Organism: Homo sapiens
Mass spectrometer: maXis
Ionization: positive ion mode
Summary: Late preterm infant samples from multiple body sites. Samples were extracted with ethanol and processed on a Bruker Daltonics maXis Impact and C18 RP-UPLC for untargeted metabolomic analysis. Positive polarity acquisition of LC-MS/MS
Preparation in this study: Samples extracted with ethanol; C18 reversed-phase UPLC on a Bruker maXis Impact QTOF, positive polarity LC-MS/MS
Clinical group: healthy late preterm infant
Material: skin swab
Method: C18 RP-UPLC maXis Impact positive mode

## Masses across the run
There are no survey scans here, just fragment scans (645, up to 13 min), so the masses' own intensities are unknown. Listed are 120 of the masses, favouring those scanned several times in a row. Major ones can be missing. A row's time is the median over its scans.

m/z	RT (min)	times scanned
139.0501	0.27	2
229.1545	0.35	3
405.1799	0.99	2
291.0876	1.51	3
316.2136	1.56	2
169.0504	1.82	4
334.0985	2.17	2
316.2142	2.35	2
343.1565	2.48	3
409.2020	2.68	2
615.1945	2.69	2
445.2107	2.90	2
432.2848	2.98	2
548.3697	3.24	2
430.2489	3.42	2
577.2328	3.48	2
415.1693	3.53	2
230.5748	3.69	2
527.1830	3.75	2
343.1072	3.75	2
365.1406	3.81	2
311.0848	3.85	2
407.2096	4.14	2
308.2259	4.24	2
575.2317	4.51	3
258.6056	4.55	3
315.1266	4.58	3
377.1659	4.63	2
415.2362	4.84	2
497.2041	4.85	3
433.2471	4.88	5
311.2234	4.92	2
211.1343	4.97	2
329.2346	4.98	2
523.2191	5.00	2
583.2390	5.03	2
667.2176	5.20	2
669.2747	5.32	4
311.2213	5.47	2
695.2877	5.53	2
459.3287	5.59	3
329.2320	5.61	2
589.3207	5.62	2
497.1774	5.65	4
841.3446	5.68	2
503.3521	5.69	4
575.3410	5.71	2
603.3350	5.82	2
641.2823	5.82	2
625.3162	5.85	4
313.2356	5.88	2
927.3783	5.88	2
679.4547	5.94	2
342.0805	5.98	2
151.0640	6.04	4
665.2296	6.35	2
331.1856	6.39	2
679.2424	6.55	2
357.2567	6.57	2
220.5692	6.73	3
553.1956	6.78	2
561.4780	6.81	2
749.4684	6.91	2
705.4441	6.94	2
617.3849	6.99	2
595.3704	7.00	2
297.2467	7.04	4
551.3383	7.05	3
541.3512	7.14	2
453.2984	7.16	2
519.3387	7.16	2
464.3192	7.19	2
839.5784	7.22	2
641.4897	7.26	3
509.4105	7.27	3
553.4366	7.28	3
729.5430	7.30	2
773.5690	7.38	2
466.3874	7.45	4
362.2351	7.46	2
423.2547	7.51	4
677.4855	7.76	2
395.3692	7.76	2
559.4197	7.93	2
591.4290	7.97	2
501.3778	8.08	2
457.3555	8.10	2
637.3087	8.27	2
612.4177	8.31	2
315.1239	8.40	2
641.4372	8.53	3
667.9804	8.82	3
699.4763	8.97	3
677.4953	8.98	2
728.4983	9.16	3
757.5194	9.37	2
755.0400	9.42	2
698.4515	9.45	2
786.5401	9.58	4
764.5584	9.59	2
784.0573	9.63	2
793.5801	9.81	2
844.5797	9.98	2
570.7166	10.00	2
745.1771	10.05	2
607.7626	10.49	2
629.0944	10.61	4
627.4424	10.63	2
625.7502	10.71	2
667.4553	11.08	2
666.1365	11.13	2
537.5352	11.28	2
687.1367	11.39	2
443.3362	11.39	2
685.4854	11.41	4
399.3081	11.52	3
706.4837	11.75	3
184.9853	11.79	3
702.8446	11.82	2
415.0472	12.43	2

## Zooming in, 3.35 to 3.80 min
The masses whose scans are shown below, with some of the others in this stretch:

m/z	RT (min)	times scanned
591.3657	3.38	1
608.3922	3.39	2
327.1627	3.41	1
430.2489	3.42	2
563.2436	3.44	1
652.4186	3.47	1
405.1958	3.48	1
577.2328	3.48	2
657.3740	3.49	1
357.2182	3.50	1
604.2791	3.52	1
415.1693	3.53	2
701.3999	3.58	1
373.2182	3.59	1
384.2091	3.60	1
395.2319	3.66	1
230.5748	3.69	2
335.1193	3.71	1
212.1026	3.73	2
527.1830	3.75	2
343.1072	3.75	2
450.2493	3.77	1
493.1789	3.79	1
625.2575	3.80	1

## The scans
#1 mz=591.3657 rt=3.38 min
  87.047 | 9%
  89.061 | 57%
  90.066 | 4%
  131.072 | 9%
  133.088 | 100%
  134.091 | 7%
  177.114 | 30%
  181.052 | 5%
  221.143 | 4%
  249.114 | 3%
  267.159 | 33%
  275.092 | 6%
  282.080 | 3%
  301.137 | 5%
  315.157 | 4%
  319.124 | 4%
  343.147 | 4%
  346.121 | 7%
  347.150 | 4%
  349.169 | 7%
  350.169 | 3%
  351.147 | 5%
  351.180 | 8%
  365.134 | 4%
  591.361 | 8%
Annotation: Likely HO-PEG13-OH, OCCOCCOCCOCCOCCOCCOCCOCCOCCOCCOCCOCCOCCO (C26H54O14, [M+H]+). A better scan would help confirm this. (p = 0.78).
Structure candidates for C26H54O14 [M+H]+, most likely first: HO-PEG13-OH, OCCOCCOCCOCCOCCOCCOCCOCCOCCOCCOCCOCCOCCO 0.78; something else 0.22
Peaks: 89.061: C4H9O2+ from *CCOCCO; 131.072: C6H11O3+; 133.088: C6H13O3+ from *CCOCCOCCO; 177.114: C8H17O4+ from *CCOCCOCCOCCO; 181.052: C9H9O4+; 267.159: C15H23O4+; 275.092: C15H15O5+; 315.157: C19H23O4+; 591.361: C26H55O14+ precursor

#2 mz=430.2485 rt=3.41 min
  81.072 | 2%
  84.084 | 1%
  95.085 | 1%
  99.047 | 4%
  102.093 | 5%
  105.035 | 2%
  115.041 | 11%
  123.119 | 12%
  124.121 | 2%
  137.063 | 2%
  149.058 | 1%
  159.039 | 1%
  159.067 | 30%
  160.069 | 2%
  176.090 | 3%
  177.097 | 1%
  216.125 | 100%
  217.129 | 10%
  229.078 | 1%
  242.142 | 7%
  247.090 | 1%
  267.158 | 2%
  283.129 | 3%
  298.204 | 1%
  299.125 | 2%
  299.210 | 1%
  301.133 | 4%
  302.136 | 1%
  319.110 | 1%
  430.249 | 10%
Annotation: Likely COC(=O)CCC(=O)OCCN1C(C)(C)CC(OC(=O)CCC(=O)OC)CC1(C)C (C21H35NO8, [M+H]+). (p = 0.78). Class: Carboxylic acids and derivatives.
Structure candidates for C21H35NO8 [M+H]+, most likely first: COC(=O)CCC(=O)OCCN1C(C)(C)CC(OC(=O)CCC(=O)OC)CC1(C)C 0.78; something else 0.22
Peaks: 102.093: C5H12NO+; 115.041: C5H7O3+ from *C(=O)CCC(=O)OC; 123.119: C9H15+; 159.067: C7H11O4+ from *CCOC(=O)CCC(=O)OC; 216.125: C10H18NO4+; 430.249: C21H36NO8+ precursor

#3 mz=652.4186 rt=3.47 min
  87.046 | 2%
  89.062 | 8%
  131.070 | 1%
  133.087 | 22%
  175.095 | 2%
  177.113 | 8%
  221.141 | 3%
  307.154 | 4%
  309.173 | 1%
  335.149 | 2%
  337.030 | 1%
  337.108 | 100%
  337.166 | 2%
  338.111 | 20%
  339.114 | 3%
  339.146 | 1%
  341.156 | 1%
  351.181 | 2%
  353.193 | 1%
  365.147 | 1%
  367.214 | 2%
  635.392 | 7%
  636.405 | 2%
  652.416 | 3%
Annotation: Tentative composition C28H62NO15+.

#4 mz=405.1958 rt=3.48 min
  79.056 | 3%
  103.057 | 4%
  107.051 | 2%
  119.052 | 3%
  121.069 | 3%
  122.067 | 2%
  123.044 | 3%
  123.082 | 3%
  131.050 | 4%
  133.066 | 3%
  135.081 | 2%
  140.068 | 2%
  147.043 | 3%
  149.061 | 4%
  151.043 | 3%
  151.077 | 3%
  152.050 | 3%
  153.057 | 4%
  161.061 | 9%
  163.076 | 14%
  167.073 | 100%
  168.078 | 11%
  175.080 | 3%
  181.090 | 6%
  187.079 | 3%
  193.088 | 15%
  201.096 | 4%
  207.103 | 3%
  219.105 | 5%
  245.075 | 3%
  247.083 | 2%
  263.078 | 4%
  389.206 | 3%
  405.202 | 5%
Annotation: The ion is C22H29O7+. A better scan would help confirm this. Much of the strong signal is not assigned to this ion.

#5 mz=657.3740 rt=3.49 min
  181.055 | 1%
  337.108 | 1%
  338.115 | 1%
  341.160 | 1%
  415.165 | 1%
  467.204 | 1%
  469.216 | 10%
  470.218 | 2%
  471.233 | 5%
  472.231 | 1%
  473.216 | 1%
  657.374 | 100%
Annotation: Tentative composition C28H58NaO15+. Another ion of the same compound would help confirm this.

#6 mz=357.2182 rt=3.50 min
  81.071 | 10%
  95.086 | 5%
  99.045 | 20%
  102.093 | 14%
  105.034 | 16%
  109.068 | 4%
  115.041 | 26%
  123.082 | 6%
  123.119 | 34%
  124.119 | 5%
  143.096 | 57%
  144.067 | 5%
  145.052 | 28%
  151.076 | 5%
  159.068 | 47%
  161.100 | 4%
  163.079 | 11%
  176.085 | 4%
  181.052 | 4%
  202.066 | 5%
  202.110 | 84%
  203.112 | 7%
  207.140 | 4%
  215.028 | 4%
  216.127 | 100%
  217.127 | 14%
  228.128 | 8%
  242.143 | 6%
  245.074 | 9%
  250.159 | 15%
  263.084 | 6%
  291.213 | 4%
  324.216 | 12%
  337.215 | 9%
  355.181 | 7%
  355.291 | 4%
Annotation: Probably not a sample metabolite as such: magnesium adduct ion, MgC17H34N2O2Cl+. (p = 0.51)

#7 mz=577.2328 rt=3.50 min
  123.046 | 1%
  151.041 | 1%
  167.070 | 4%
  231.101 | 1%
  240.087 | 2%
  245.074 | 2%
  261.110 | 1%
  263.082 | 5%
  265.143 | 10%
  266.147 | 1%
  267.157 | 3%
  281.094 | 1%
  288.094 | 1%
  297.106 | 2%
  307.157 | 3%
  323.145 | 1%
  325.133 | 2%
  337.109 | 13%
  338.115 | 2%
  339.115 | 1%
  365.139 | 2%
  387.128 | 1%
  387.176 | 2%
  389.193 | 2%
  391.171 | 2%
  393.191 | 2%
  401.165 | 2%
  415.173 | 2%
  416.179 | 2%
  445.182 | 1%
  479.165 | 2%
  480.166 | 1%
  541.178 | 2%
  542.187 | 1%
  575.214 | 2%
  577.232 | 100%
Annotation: C27H38NaO12+; most likely C27H38O12 as [M+Na]+. No structure assigned. Another ion of the same compound would help confirm this. (p = 0.84).
Peaks: 123.046: C7H7O2+; 151.041: C8H7O3+; 167.070: C9H11O3+; 307.157: C17H23O5+; 323.145: C15H24NaO6+; 325.133: C16H21O7+; 387.176: C20H28NaO6+; 391.171: C19H28NaO7+; 401.165: C15H29O12+; 415.173: C21H28NaO7+; 445.182: C22H30NaO8+; 577.232: C27H38NaO12+ precursor

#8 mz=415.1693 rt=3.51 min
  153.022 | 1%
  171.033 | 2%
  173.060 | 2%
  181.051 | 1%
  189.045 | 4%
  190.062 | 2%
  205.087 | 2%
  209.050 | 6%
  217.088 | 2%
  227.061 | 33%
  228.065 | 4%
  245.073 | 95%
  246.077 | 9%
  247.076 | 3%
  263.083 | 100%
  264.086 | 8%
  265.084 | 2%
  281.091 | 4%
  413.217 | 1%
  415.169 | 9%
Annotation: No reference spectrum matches. Formula candidates: C22H27N2O4S+ 0.48.

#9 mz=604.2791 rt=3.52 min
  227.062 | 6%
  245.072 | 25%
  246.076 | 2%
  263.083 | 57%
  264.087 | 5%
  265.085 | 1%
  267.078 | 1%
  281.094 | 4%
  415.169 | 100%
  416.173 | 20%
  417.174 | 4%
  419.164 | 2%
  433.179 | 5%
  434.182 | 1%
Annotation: C30H39N5NaO7+; most likely C30H39N5O7 as [M+Na]+. No structure assigned. Another ion of the same compound would help confirm this. (p = 0.73)

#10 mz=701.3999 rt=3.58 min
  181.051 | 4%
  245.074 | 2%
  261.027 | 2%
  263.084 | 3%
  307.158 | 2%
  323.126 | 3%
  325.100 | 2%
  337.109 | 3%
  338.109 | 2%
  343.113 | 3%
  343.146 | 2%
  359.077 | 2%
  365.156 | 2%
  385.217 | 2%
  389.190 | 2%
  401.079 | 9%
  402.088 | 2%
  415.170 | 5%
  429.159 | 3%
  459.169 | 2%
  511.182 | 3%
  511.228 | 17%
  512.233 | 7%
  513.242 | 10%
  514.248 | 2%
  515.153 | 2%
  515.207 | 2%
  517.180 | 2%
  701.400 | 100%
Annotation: Tentative composition C30H62NaO16+. Another ion of the same compound would help confirm this.

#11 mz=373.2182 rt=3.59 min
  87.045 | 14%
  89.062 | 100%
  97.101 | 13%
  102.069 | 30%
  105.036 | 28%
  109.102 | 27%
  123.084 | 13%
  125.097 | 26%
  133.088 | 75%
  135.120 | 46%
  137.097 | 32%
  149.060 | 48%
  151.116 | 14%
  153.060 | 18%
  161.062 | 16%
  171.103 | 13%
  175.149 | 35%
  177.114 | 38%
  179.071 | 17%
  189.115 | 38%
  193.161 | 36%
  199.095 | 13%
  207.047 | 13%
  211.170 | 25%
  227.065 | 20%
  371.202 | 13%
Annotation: Tentative composition C19H33O7+. A better scan would help confirm this. (p = 0.86).
Peaks: 87.045: C4H7O2+; 97.101: C7H13+; 109.102: C8H13+; 125.097: C8H13O+; 133.088: C6H13O3+; 137.097: C9H13O+; 149.060: C9H9O2+; 161.062: C10H9O2+; 171.103: C9H15O3+; 175.149: C13H19+; 177.114: C8H17O4+; 179.071: C10H11O3+; 193.161: C13H21O+; 199.095: C10H15O4+; 211.170: C13H23O2+

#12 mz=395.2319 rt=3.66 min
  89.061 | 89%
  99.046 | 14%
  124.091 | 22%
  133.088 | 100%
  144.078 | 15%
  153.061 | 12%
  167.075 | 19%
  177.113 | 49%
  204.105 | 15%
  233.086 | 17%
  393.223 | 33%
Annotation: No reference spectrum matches. No formula scored well. Small ions: 99.046 C5H7O2+, 89.061 C4H9O2+. Commonly read as 89.061 (polyethylene glycol unit), though other structures fit.

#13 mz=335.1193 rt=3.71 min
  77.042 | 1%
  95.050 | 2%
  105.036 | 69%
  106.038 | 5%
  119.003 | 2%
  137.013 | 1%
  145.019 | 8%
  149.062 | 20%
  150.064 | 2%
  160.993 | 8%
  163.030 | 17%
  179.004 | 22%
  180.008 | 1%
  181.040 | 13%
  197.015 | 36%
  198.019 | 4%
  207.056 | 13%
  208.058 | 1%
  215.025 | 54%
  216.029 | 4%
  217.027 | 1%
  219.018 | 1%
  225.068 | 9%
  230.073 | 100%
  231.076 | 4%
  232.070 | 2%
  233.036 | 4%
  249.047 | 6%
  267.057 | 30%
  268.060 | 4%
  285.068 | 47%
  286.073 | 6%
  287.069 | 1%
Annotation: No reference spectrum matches. Formula candidates: C15H19N4O3S+ 0.11. Neutral losses: C5H8 to 267.057.

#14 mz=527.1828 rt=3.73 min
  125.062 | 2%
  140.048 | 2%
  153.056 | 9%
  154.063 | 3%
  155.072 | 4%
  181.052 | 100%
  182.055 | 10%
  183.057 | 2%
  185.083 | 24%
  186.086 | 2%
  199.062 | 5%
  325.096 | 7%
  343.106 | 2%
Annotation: Tentatively COc1cc(C(=O)OCC2OC(Oc3cc(OC)c(OC)c(OC)c3)C(O)C(O)C2O)cc(OC)c1O or a related isomer (C24H30O13, [M+H]+). (p = 0.53). Class: Tannins.
Structure candidates for C24H30O13 [M+H]+, most likely first: COc1cc(C(=O)OCC2OC(Oc3cc(OC)c(OC)c(OC)c3)C(O)C(O)C2O)cc(OC)c1O 0.12; COc1cc(OC)c(OC2OC(COC(=O)c3cc(OC)c(O)c(OC)c3)C(O)C(O)C2O)c(OC)c1 (in silico) 0.04; something else 0.84
Peaks: 153.056: C8H9O3+; 181.052: C9H9O4+; 185.083: C9H13O4+; 199.062: C9H11O5+; 325.096: C15H17O8+

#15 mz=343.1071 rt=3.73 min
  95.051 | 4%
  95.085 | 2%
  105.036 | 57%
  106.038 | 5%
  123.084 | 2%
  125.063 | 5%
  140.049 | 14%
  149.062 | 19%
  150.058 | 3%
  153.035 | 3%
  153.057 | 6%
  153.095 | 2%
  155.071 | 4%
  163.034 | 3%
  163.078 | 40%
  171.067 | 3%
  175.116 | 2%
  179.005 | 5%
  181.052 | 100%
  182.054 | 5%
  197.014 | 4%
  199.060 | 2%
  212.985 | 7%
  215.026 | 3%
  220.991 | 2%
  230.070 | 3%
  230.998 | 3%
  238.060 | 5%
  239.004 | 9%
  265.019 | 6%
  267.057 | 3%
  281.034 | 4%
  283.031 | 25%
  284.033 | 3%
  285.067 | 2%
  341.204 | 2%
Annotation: Tentative composition C15H19O9+. This spectrum alone may not be enough to confirm it. Much of the strong signal is not assigned to this ion.

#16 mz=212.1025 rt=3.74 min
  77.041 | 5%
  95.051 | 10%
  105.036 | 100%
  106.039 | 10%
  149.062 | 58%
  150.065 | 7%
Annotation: Tentative composition C11H15O4+. The selected precursor is its M+1 isotope peak.

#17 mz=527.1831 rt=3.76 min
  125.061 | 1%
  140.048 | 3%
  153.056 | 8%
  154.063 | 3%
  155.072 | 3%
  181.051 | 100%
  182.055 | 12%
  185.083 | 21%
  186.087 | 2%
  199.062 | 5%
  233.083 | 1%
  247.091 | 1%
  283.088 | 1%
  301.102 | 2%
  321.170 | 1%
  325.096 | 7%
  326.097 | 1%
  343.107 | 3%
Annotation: Tentatively COc1cc(C(=O)OCC2OC(Oc3cc(OC)c(OC)c(OC)c3)C(O)C(O)C2O)cc(OC)c1O or a related isomer (C24H30O13, [M+H]+). (p = 0.53). Class: Tannins.
Structure candidates for C24H30O13 [M+H]+, most likely first: COc1cc(C(=O)OCC2OC(Oc3cc(OC)c(OC)c(OC)c3)C(O)C(O)C2O)cc(OC)c1O 0.12; COc1cc(OC)c(OC2OC(COC(=O)c3cc(OC)c(O)c(OC)c3)C(O)C(O)C2O)c(OC)c1 (in silico) 0.04; something else 0.84
Peaks: 153.056: C8H9O3+; 181.051: C9H9O4+; 185.083: C9H13O4+; 199.062: C9H11O5+

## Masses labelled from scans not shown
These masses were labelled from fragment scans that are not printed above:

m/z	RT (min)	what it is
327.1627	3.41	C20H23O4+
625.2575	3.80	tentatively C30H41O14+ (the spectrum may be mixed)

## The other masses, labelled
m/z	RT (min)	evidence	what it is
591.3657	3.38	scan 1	likely HO-PEG13-OH, C26H54O14 [M+H]+, usually a lab contaminant
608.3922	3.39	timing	probably [M+NH4]+ of the molecule that gives 591.3657 (likely HO-PEG13-OH), usually a lab contaminant
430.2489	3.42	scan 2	likely COC(=O)CCC(=O)OCCN1C(C)(C)CC(OC(=O)CCC(=O)OC)CC1(C)C, C21H35NO8 [M+H]+, usually a lab contaminant
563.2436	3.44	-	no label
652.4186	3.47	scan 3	tentatively C28H62NO15+
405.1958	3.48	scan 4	probably C22H29O7+ (the spectrum may be mixed)
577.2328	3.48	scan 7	probably C27H38O12 [M+Na]+
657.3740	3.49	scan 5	tentatively C28H58NaO15+
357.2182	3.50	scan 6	probably a magnesium adduct ion
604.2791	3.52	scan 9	probably C30H39N5O7 [M+Na]+
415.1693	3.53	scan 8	no label
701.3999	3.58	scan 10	tentatively C30H62NaO16+
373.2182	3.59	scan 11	tentatively C19H33O7+
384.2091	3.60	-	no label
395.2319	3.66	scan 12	no label
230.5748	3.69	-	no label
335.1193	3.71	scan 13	no label
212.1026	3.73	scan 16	perhaps an isotope peak of C11H15O4+
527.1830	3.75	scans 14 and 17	tentatively COc1cc(C(=O)OCC2OC(Oc3cc(OC)c(OC)c(OC)c3)C(O)C(O)C2O)cc(OC)c1O or an isomer, C24H30O13 [M+H]+
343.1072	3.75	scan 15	tentatively C15H19O9+ (the spectrum may be mixed)
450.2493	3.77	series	likely a PEG-type polymer or detergent, one of a series with steps of C2H4O
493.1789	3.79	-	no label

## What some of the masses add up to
- At 3.38 min, 2 masses probably come from one molecule, likely HO-PEG13-OH (C26H54O14), usually a lab contaminant: 591.3657 [M+H]+ and 608.3922 [M+NH4]+.